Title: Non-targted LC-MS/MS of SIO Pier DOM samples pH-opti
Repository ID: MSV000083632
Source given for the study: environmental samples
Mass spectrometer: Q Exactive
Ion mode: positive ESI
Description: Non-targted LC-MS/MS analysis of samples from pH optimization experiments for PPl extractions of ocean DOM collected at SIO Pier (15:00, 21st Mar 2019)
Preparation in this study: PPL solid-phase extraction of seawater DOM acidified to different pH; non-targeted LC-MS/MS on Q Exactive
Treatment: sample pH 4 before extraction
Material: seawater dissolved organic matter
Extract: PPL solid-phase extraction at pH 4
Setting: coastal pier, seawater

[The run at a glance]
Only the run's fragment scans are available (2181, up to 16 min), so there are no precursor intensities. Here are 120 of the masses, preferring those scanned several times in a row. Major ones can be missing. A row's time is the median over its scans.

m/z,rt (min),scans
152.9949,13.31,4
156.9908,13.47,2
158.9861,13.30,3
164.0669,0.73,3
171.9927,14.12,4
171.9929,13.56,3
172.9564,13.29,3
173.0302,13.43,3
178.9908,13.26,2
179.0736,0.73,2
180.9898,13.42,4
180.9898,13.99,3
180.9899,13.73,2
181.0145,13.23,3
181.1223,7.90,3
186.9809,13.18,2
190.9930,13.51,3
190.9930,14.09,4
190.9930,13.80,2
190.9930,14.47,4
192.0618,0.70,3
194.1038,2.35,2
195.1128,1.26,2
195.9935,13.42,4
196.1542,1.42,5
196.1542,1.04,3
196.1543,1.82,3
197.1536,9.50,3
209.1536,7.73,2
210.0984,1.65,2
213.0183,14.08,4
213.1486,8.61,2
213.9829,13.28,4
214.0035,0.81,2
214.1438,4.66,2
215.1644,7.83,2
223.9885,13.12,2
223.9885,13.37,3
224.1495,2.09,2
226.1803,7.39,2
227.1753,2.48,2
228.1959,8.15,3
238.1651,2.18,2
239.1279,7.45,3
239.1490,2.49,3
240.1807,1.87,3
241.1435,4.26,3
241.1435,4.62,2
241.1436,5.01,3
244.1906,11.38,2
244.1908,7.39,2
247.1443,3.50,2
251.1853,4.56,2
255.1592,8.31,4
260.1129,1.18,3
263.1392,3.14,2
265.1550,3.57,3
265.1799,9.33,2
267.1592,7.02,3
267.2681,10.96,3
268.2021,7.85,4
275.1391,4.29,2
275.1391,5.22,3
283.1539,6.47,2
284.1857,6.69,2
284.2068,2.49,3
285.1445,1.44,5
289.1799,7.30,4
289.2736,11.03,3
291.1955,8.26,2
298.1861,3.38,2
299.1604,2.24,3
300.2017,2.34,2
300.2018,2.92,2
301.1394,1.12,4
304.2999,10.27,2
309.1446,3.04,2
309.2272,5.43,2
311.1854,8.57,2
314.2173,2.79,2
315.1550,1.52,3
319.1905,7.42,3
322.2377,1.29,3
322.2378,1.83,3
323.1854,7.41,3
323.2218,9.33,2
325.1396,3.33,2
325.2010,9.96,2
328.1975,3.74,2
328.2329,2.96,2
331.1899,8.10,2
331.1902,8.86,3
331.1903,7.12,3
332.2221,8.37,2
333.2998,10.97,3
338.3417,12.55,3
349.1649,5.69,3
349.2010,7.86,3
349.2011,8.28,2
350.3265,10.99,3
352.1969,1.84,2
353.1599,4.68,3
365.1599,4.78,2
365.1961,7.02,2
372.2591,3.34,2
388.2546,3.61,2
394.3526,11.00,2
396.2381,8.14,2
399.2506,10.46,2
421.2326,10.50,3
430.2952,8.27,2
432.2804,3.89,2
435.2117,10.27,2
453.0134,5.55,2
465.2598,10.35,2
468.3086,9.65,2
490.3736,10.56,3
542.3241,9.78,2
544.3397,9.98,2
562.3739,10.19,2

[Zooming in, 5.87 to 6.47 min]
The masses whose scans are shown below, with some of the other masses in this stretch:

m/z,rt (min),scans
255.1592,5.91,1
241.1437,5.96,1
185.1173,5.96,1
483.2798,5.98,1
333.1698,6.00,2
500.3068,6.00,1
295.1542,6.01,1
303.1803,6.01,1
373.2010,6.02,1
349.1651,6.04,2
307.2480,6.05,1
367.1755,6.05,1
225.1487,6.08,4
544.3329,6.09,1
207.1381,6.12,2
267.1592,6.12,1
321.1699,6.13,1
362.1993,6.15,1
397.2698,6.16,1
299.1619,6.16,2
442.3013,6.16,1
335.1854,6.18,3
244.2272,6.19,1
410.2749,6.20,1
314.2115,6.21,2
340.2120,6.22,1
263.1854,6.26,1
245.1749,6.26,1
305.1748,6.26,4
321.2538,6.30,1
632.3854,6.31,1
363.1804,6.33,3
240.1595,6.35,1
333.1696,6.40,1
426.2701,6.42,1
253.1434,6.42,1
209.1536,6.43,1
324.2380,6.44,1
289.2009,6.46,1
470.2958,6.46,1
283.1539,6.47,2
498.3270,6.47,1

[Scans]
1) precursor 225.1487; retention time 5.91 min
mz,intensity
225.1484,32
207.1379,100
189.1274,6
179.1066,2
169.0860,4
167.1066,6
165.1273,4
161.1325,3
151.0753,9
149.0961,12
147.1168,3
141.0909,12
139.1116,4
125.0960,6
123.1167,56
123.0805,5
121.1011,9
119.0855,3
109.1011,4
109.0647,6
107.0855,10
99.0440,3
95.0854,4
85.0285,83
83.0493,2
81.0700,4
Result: Likely formula C13H20O3 ([M+H]+, ion C13H21O3+). Estimated probability 0.96.
Assigned peaks:
  m/z 81.0700 C6H9+
  m/z 85.0285 C4H5O2+
  m/z 107.0855 C8H11+
  m/z 109.0647 C7H9O+
  m/z 121.1011 C9H13+
  m/z 123.0805 C8H11O+
  m/z 123.1167 C9H15+
  m/z 125.0960 C8H13O+
  m/z 141.0909 C8H13O2+ loss of C5H8O
  m/z 149.0961 C10H13O+ loss of C3H8O2
  m/z 151.0753 C9H11O2+ loss of C4H10O
  m/z 165.1273 C11H17O+ loss of C2H4O2
  m/z 167.1066 C10H15O2+ loss of C3H6O
  m/z 189.1274 C13H17O+ loss of 2 H2O
  m/z 207.1379 C13H19O2+ loss of H2O
  m/z 225.1484 precursor

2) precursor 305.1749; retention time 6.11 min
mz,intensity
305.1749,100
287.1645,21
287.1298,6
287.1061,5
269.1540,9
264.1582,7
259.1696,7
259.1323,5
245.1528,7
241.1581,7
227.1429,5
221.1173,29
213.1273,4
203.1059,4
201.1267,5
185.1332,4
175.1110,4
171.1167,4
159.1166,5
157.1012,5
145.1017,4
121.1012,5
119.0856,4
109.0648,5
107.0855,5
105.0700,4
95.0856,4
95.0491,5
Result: Ion formula C18H25O4+; adduct and structure open. Estimated probability 1.00.
Assigned peaks:
  m/z 95.0491 C6H7O+
  m/z 95.0856 C7H11+
  m/z 105.0700 C8H9+
  m/z 107.0855 C8H11+
  m/z 109.0648 C7H9O+
  m/z 119.0856 C9H11+
  m/z 121.1012 C9H13+
  m/z 145.1017 C11H13+
  m/z 157.1012 C12H13+
  m/z 159.1166 C12H15+
  m/z 171.1167 C13H15+
  m/z 175.1110 C12H15O+
  m/z 185.1332 C14H17+
  m/z 201.1267 C14H17O+
  m/z 203.1059 C13H15O2+
  m/z 213.1273 C15H17O+ loss of C3H8O3
  m/z 221.1173 C13H17O3+ loss of C5H8O
  m/z 227.1429 C16H19O+ loss of C2H6O3
  m/z 241.1581 C17H21O+ loss of CH2O2 + H2O
  m/z 245.1528 C16H21O2+ loss of C2H4O2
  m/z 259.1323 C16H19O3+ loss of C2H6O
  m/z 259.1696 C17H23O2+ loss of CH2O2
  m/z 269.1540 C18H21O2+ loss of 2 H2O
  m/z 287.1645 C18H23O3+ loss of H2O
  m/z 305.1749 precursor

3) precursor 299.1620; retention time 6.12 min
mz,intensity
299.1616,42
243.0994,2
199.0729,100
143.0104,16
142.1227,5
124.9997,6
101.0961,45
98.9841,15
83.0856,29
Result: C12H27O6P, [M+H]+: Bis(2-butoxyethyl) hydrogen phosphate or an isomer (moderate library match). O=P(O)(OCCOCCCC)OCCOCCCC.
Assigned peaks:
  m/z 83.0856 C6H11+
  m/z 98.9841 H4O4P+
  m/z 101.0961 C6H13O+
  m/z 143.0104 C2H8O5P+
  m/z 199.0729 C6H16O5P+
  m/z 243.0994 C8H20O6P+ loss of C4H8
  m/z 299.1616 precursor

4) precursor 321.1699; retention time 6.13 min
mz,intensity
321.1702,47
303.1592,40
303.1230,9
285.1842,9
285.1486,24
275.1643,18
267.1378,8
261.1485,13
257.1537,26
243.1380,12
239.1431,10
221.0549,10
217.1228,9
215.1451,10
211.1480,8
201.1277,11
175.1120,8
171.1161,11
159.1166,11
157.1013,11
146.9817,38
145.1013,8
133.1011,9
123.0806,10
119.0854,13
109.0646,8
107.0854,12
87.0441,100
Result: Ion formula C18H25O5+; adduct and structure open. Estimated probability 0.98.
Assigned peaks:
  m/z 87.0441 C4H7O2+
  m/z 107.0854 C8H11+
  m/z 109.0646 C7H9O+
  m/z 119.0854 C9H11+
  m/z 123.0806 C8H11O+
  m/z 133.1011 C10H13+
  m/z 145.1013 C11H13+
  m/z 157.1013 C12H13+
  m/z 159.1166 C12H15+
  m/z 171.1161 C13H15+
  m/z 175.1120 C12H15O+
  m/z 201.1277 C14H17O+
  m/z 211.1480 C16H19+
  m/z 217.1228 C14H17O2+
  m/z 239.1431 C17H19O+
  m/z 243.1380 C16H19O2+ loss of C2H6O3
  m/z 257.1537 C17H21O2+ loss of CH2O2 + H2O
  m/z 261.1485 C16H21O3+ loss of C2H4O2
  m/z 267.1378 C18H19O2+ loss of 3 H2O
  m/z 275.1643 C17H23O3+ loss of CH2O2
  m/z 285.1486 C18H21O3+ loss of 2 H2O
  m/z 303.1592 C18H23O4+ loss of H2O
  m/z 321.1702 precursor

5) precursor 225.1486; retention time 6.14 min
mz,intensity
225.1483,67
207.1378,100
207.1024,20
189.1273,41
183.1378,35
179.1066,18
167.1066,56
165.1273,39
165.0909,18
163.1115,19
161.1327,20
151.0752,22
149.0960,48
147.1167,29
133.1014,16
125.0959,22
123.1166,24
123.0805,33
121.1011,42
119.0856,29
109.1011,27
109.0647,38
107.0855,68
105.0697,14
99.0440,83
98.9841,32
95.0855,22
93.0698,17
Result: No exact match. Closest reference: Walleminone, C=C1CC(O)C(O)C(C)C(=O)CC2C1CC2(C)C ([M+H]+ 253.1798), shifted by -28.0313 (-C2H4). 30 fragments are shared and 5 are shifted. So [M+H]+ of C13H20O3. Treat the relationship as a lead only.
Assigned peaks:
  m/z 93.0698 C7H9+
  m/z 95.0855 C7H11+
  m/z 99.0440 C5H7O2+
  m/z 105.0697 C8H9+
  m/z 107.0855 C8H11+
  m/z 109.0647 C7H9O+
  m/z 109.1011 C8H13+
  m/z 119.0856 C9H11+
  m/z 121.1011 C9H13+
  m/z 123.0805 C8H11O+
  m/z 123.1166 C9H15+
  m/z 125.0959 C8H13O+
  m/z 133.1014 C10H13+ loss of C3H8O3
  m/z 147.1167 C11H15+ loss of C2H6O3
  m/z 149.0960 C10H13O+ loss of C3H8O2
  m/z 151.0752 C9H11O2+ loss of C4H10O
  m/z 161.1327 C12H17+ loss of CH2O2 + H2O
  m/z 163.1115 C11H15O+ loss of C2H6O2
  m/z 165.0909 C10H13O2+ loss of C3H8O
  m/z 167.1066 C10H15O2+ loss of C3H6O
  m/z 179.1066 C11H15O2+ loss of C2H6O
  m/z 189.1273 C13H17O+ loss of 2 H2O
  m/z 207.1378 C13H19O2+ loss of H2O
  m/z 225.1483 precursor

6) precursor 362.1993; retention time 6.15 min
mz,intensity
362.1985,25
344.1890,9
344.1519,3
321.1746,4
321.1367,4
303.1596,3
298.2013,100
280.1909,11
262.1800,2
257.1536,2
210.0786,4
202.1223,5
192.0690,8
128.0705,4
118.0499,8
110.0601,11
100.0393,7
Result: Candidate ion formulas, none certain: C17H32NO5S+, score 0.90. If right, neutral C17H31NO5S, [M+H]+. If C17H32NO5S+: fragment formulas: 344.1890 C17H30NO4S+, 298.2013 C16H28NO4+, 280.1909 C16H26NO3+, 192.0690 C7H14NO3S+, 128.0705 C6H10NO2+, 118.0499 C4H8NO3+, 110.0601 C6H8NO+, 100.0393 C4H6NO2+. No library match.

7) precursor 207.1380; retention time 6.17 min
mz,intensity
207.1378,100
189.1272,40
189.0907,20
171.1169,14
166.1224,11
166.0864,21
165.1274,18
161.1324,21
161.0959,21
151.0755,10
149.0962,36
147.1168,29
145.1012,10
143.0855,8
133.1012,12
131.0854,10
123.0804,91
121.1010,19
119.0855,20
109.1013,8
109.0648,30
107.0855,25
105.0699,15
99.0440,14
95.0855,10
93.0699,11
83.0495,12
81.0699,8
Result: Ion formula C13H19O2+; adduct and structure open. Estimated probability 1.00.
Assigned peaks:
  m/z 81.0699 C6H9+
  m/z 83.0495 C5H7O+
  m/z 93.0699 C7H9+
  m/z 95.0855 C7H11+
  m/z 99.0440 C5H7O2+
  m/z 105.0699 C8H9+
  m/z 107.0855 C8H11+
  m/z 109.0648 C7H9O+ loss of C6H10O
  m/z 109.1013 C8H13+ loss of C5H6O2
  m/z 119.0855 C9H11+ loss of C4H8O2
  m/z 121.1010 C9H13+ loss of C4H6O2
  m/z 123.0804 C8H11O+ loss of C5H8O
  m/z 131.0854 C10H11+ loss of C3H8O2
  m/z 133.1012 C10H13+ loss of C3H6O2
  m/z 143.0855 C11H11+
  m/z 145.1012 C11H13+ loss of C2H6O2
  m/z 147.1168 C11H15+ loss of C2H4O2
  m/z 149.0962 C10H13O+ loss of C3H6O
  m/z 151.0755 C9H11O2+ loss of C4H8
  m/z 161.0959 C11H13O+ loss of C2H6O
  m/z 161.1324 C12H17+ loss of CH2O2
  m/z 165.1274 C11H17O+ loss of C2H2O
  m/z 171.1169 C13H15+ loss of 2 H2O
  m/z 189.1272 C13H17O+ loss of H2O
  m/z 207.1378 precursor

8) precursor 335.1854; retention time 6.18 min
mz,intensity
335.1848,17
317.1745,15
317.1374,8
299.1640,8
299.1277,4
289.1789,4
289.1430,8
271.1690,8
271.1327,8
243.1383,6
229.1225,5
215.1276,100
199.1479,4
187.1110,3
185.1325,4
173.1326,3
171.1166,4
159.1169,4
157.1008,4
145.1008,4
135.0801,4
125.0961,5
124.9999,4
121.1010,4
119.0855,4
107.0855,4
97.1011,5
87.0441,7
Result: Ion formula C19H27O5+; adduct and structure open. Estimated probability 0.96.
Assigned peaks:
  m/z 87.0441 C4H7O2+
  m/z 97.1011 C7H13+
  m/z 107.0855 C8H11+
  m/z 119.0855 C9H11+
  m/z 121.1010 C9H13+
  m/z 125.0961 C8H13O+
  m/z 159.1169 C12H15+
  m/z 215.1276 C11H19O4+
  m/z 229.1225 C15H17O2+
  m/z 243.1383 C16H19O2+ loss of C3H8O3
  m/z 271.1327 C17H19O3+
  m/z 271.1690 C18H23O2+ loss of CH2O2 + H2O
  m/z 289.1430 C17H21O4+ loss of C2H6O
  m/z 289.1789 C18H25O3+ loss of CH2O2
  m/z 299.1640 C19H23O3+ loss of 2 H2O
  m/z 317.1745 C19H25O4+ loss of H2O
  m/z 335.1848 precursor

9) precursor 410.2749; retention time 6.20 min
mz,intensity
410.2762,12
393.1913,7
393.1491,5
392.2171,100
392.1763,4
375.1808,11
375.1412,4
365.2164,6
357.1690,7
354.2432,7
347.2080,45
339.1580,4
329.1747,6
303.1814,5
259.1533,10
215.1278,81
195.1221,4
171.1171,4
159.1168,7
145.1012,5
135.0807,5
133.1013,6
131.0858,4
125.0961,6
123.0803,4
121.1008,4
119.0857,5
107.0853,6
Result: Likely formula C19H36O8 ([M+NH4]+, ion C19H40NO8+).

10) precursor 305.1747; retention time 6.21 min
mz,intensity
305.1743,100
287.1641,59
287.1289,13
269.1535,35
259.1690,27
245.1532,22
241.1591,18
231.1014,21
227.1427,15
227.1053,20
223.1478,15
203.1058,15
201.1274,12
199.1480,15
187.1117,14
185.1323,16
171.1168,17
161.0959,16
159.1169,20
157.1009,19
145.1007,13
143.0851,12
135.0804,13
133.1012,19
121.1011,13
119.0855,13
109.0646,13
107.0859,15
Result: Level 3: related to the [M+H]+ ion of parthenolide, C=C1C(=O)OC2C1CCC(C)=CCCC1(C)OC21, with +C3H4O (+56.0262 Da). (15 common, 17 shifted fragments) Ion C18H25O4+, neutral C18H24O4. Treat the relationship as a lead only.
Assigned peaks:
  m/z 107.0859 C8H11+
  m/z 109.0646 C7H9O+
  m/z 119.0855 C9H11+
  m/z 121.1011 C9H13+
  m/z 133.1012 C10H13+
  m/z 135.0804 C9H11O+
  m/z 143.0851 C11H11+
  m/z 145.1007 C11H13+
  m/z 157.1009 C12H13+
  m/z 159.1169 C12H15+
  m/z 161.0959 C11H13O+
  m/z 171.1168 C13H15+
  m/z 185.1323 C14H17+
  m/z 187.1117 C13H15O+
  m/z 201.1274 C14H17O+
  m/z 203.1058 C13H15O2+
  m/z 227.1427 C16H19O+ loss of C2H6O3
  m/z 231.1014 C14H15O3+ loss of C4H10O
  m/z 241.1591 C17H21O+ loss of CH2O2 + H2O
  m/z 245.1532 C16H21O2+ loss of C2H4O2
  m/z 259.1690 C17H23O2+ loss of CH2O2
  m/z 269.1535 C18H21O2+ loss of 2 H2O
  m/z 287.1641 C18H23O3+ loss of H2O
  m/z 305.1743 precursor

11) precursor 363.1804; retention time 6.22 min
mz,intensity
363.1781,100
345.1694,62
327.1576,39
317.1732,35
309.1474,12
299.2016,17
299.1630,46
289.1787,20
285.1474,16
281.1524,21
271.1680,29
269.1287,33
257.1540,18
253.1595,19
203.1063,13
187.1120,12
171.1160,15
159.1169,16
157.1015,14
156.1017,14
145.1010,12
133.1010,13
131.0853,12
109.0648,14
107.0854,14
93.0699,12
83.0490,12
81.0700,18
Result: Likely formula C20H26O6 ([M+H]+, ion C20H27O6+). Estimated probability 0.91.
Assigned peaks:
  m/z 81.0700 C6H9+
  m/z 83.0490 C5H7O+
  m/z 93.0699 C7H9+
  m/z 107.0854 C8H11+
  m/z 109.0648 C7H9O+
  m/z 131.0853 C10H11+
  m/z 133.1010 C10H13+
  m/z 145.1010 C11H13+
  m/z 157.1015 C12H13+
  m/z 159.1169 C12H15+
  m/z 171.1160 C13H15+
  m/z 187.1120 C13H15O+
  m/z 203.1063 C13H15O2+
  m/z 253.1595 C18H21O+
  m/z 257.1540 C17H21O2+
  m/z 285.1474 C18H21O3+ loss of C2H6O3
  m/z 289.1787 C18H25O3+ loss of C2H2O3
  m/z 299.1630 C19H23O3+ loss of CH2O2 + H2O
  m/z 309.1474 C20H21O3+ loss of 3 H2O
  m/z 345.1694 C20H25O5+ loss of H2O
  m/z 363.1781 precursor

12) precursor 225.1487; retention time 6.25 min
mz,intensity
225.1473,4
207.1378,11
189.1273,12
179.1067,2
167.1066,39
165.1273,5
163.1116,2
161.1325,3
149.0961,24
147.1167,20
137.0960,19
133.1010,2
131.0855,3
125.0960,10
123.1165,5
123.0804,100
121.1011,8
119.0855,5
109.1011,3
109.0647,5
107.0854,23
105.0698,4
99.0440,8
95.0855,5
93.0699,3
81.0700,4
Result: Ion formula C13H21O3+; adduct and structure open. Estimated probability 1.00.
Assigned peaks:
  m/z 95.0855 C7H11+
  m/z 99.0440 C5H7O2+
  m/z 105.0698 C8H9+
  m/z 107.0854 C8H11+
  m/z 109.0647 C7H9O+
  m/z 119.0855 C9H11+
  m/z 121.1011 C9H13+
  m/z 123.0804 C8H11O+
  m/z 123.1165 C9H15+
  m/z 125.0960 C8H13O+
  m/z 137.0960 C9H13O+ loss of C4H8O2
  m/z 147.1167 C11H15+ loss of C2H6O3
  m/z 149.0961 C10H13O+ loss of C3H8O2
  m/z 165.1273 C11H17O+ loss of C2H4O2
  m/z 167.1066 C10H15O2+ loss of C3H6O
  m/z 189.1273 C13H17O+ loss of 2 H2O
  m/z 207.1378 C13H19O2+ loss of H2O
  m/z 225.1473 precursor

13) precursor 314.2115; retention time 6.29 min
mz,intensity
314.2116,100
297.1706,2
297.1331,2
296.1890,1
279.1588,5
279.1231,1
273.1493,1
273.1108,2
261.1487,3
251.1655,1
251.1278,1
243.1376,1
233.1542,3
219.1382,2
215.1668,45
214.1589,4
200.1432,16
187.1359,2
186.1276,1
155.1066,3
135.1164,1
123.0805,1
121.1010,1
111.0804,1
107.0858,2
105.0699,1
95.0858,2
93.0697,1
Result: Ion formula C20H28NO2+; adduct and structure open. Estimated probability 0.94.
Assigned peaks:
  m/z 155.1066 C9H15O2+
  m/z 200.1432 C14H18N+
  m/z 214.1589 C15H20N+
  m/z 215.1668 C15H21N+•
  m/z 233.1542 C15H21O2+ loss of C5H7N
  m/z 314.2116 precursor

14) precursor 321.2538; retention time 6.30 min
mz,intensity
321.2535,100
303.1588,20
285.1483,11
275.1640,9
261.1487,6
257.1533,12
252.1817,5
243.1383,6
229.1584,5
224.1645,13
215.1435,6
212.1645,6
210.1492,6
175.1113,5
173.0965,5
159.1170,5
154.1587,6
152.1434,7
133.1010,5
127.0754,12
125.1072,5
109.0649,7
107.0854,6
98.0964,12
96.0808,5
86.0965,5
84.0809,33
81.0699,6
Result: Low-mass fragments fit 159.1170 C12H15+, 154.1587 C10H20N+, 152.1434 C10H18N+, 133.1010 C10H13+, 127.0754 C7H11O2+, 125.1072 C7H13N2+, 109.0649 C7H9O+, 107.0854 C8H11+, 98.0964 C6H12N+, 96.0808 C6H10N+, 86.0965 C5H12N+, 84.0809 C5H10N+, 81.0699 C6H9+. No formula scored well. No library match.

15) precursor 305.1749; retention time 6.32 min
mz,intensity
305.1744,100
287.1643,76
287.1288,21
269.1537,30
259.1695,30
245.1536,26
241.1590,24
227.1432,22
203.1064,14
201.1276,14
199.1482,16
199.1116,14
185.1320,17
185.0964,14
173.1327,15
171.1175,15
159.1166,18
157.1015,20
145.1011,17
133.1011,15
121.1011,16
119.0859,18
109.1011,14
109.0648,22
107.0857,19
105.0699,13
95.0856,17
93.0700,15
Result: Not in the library, but it fragments like parthenolide (C=C1C(=O)OC2C1CCC(C)=CCCC1(C)OC21) offset by +56.0262 = +C3H4O. (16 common, 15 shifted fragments) Likely C18H24O4, observed as [M+H]+. Treat the relationship as a lead only.
Assigned peaks:
  m/z 93.0700 C7H9+
  m/z 95.0856 C7H11+
  m/z 105.0699 C8H9+
  m/z 107.0857 C8H11+
  m/z 109.0648 C7H9O+
  m/z 109.1011 C8H13+
  m/z 119.0859 C9H11+
  m/z 121.1011 C9H13+
  m/z 133.1011 C10H13+
  m/z 145.1011 C11H13+
  m/z 157.1015 C12H13+
  m/z 159.1166 C12H15+
  m/z 171.1175 C13H15+
  m/z 185.0964 C13H13O+
  m/z 185.1320 C14H17+
  m/z 199.1116 C14H15O+
  m/z 201.1276 C14H17O+
  m/z 203.1064 C13H15O2+
  m/z 227.1432 C16H19O+ loss of C2H6O3
  m/z 241.1590 C17H21O+ loss of CH2O2 + H2O
  m/z 245.1536 C16H21O2+ loss of C2H4O2
  m/z 259.1695 C17H23O2+ loss of CH2O2
  m/z 269.1537 C18H21O2+ loss of 2 H2O
  m/z 287.1643 C18H23O3+ loss of H2O
  m/z 305.1744 precursor

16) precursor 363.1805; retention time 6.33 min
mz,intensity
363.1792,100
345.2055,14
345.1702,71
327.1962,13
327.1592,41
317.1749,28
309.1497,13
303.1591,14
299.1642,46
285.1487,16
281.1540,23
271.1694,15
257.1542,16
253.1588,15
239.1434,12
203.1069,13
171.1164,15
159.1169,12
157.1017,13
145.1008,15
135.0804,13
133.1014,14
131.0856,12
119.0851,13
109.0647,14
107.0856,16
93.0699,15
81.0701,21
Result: Likely formula C20H26O6 ([M+H]+, ion C20H27O6+). Estimated probability 0.90.
Assigned peaks:
  m/z 81.0701 C6H9+
  m/z 93.0699 C7H9+
  m/z 107.0856 C8H11+
  m/z 109.0647 C7H9O+
  m/z 119.0851 C9H11+
  m/z 131.0856 C10H11+
  m/z 133.1014 C10H13+
  m/z 135.0804 C9H11O+
  m/z 145.1008 C11H13+
  m/z 157.1017 C12H13+
  m/z 159.1169 C12H15+
  m/z 171.1164 C13H15+
  m/z 203.1069 C13H15O2+
  m/z 239.1434 C17H19O+
  m/z 253.1588 C18H21O+
  m/z 257.1542 C17H21O2+
  m/z 271.1694 C18H23O2+ loss of C2H4O4
  m/z 281.1540 C19H21O2+
  m/z 285.1487 C18H21O3+ loss of C2H6O3
  m/z 299.1642 C19H23O3+ loss of CH2O2 + H2O
  m/z 303.1591 C18H23O4+ loss of C2H4O2
  m/z 317.1749 C19H25O4+ loss of CH2O2
  m/z 327.1592 C20H23O4+ loss of 2 H2O
  m/z 345.1702 C20H25O5+ loss of H2O
  m/z 363.1792 precursor

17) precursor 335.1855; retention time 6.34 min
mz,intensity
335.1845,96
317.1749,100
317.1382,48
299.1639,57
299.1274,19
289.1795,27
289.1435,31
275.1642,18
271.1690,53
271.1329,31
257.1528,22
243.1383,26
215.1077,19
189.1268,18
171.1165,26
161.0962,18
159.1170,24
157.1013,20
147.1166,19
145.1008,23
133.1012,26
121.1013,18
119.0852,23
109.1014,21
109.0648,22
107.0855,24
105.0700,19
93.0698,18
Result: Ion formula C19H27O5+; adduct and structure open. Estimated probability 1.00.
Assigned peaks:
  m/z 93.0698 C7H9+
  m/z 105.0700 C8H9+
  m/z 107.0855 C8H11+
  m/z 109.0648 C7H9O+
  m/z 109.1014 C8H13+
  m/z 119.0852 C9H11+
  m/z 121.1013 C9H13+
  m/z 133.1012 C10H13+
  m/z 145.1008 C11H13+
  m/z 147.1166 C11H15+
  m/z 157.1013 C12H13+
  m/z 159.1170 C12H15+
  m/z 161.0962 C11H13O+
  m/z 171.1165 C13H15+
  m/z 189.1268 C13H17O+
  m/z 243.1383 C16H19O2+ loss of C3H8O3
  m/z 257.1528 C17H21O2+ loss of C2H6O3
  m/z 271.1329 C17H19O3+
  m/z 271.1690 C18H23O2+ loss of CH2O2 + H2O
  m/z 275.1642 C17H23O3+ loss of C2H4O2
  m/z 289.1435 C17H21O4+ loss of C2H6O
  m/z 289.1795 C18H25O3+ loss of CH2O2
  m/z 299.1639 C19H23O3+ loss of 2 H2O
  m/z 317.1749 C19H25O4+ loss of H2O
  m/z 335.1845 precursor

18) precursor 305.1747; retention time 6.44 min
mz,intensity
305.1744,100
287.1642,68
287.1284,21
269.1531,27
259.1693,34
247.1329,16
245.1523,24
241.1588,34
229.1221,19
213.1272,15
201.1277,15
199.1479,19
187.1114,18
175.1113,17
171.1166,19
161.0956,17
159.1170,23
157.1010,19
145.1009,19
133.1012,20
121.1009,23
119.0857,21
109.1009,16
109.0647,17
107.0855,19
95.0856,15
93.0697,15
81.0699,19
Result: Ion formula C18H25O4+; adduct and structure open. Estimated probability 1.00.
Assigned peaks:
  m/z 81.0699 C6H9+
  m/z 93.0697 C7H9+
  m/z 95.0856 C7H11+
  m/z 107.0855 C8H11+
  m/z 109.0647 C7H9O+
  m/z 109.1009 C8H13+
  m/z 119.0857 C9H11+
  m/z 121.1009 C9H13+
  m/z 133.1012 C10H13+
  m/z 145.1009 C11H13+
  m/z 157.1010 C12H13+
  m/z 159.1170 C12H15+
  m/z 161.0956 C11H13O+
  m/z 171.1166 C13H15+
  m/z 175.1113 C12H15O+
  m/z 187.1114 C13H15O+
  m/z 199.1479 C15H19+
  m/z 201.1277 C14H17O+
  m/z 213.1272 C15H17O+ loss of C3H8O3
  m/z 229.1221 C15H17O2+ loss of C3H8O2
  m/z 241.1588 C17H21O+ loss of CH2O2 + H2O
  m/z 247.1329 C15H19O3+ loss of C3H6O
  m/z 259.1693 C17H23O2+ loss of CH2O2
  m/z 269.1531 C18H21O2+ loss of 2 H2O
  m/z 287.1642 C18H23O3+ loss of H2O
  m/z 305.1744 precursor

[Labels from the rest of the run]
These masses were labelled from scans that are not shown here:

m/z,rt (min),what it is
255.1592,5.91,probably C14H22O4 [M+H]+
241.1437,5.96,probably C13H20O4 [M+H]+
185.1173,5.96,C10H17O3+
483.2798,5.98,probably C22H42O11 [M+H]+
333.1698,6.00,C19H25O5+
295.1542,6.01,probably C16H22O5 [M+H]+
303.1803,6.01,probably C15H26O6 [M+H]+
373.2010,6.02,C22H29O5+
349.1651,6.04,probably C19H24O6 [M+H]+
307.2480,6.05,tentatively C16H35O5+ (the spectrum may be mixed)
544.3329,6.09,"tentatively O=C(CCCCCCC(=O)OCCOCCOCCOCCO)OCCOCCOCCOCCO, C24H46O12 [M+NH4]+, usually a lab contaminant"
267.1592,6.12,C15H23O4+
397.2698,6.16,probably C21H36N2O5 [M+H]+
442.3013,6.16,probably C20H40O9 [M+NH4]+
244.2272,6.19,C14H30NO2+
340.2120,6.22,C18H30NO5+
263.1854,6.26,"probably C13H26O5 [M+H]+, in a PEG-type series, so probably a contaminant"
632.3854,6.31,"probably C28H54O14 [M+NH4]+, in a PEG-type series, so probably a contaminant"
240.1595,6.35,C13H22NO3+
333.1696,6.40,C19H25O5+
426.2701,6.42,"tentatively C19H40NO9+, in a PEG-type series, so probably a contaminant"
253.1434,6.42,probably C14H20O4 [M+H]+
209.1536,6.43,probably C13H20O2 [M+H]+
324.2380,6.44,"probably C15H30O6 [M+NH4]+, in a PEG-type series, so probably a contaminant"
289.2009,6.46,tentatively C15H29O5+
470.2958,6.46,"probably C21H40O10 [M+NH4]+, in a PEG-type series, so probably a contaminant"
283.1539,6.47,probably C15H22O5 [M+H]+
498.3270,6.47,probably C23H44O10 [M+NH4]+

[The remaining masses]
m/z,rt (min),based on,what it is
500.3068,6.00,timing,probably [M+NH4]+ of the molecule that gives 483.2798 (C22H42O11)
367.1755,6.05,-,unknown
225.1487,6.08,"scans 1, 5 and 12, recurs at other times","probably C13H20O3 [M+H]+ (perhaps background, or a peak's tail)"
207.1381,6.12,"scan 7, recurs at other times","C13H19O2+ (perhaps background, or a peak's tail)"
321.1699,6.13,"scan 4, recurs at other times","C18H25O5+ (perhaps background, or a peak's tail)"
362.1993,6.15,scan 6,unknown
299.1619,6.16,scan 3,"tentatively Bis(2-butoxyethyl) hydrogen phosphate or an isomer, C12H27O6P [M+H]+, usually a lab contaminant"
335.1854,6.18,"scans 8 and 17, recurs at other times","C19H27O5+ (perhaps background, or a peak's tail)"
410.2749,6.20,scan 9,probably C19H36O8 [M+NH4]+
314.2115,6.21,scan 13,C20H28NO2+
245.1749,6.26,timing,"probably [M+H-H2O]+ of the molecule that gives 263.1854 (C13H26O5), in a PEG-type series, so probably a contaminant"
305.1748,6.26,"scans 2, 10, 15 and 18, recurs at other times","probably C18H24O4 [M+H]+ (perhaps background, or a peak's tail)"
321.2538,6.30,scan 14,unknown
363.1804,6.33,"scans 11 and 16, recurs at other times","probably C20H26O6 [M+H]+ (perhaps background, or a peak's tail)"

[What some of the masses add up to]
- At 5.98 min, 2 masses probably come from one molecule, C22H42O11: 483.2798 [M+H]+ and 500.3068 [M+NH4]+.
- At 6.26 min, 2 masses probably come from one molecule, C13H26O5, in a PEG-type series, so probably a contaminant: 263.1854 [M+H]+ and 245.1749 [M+H-H2O]+.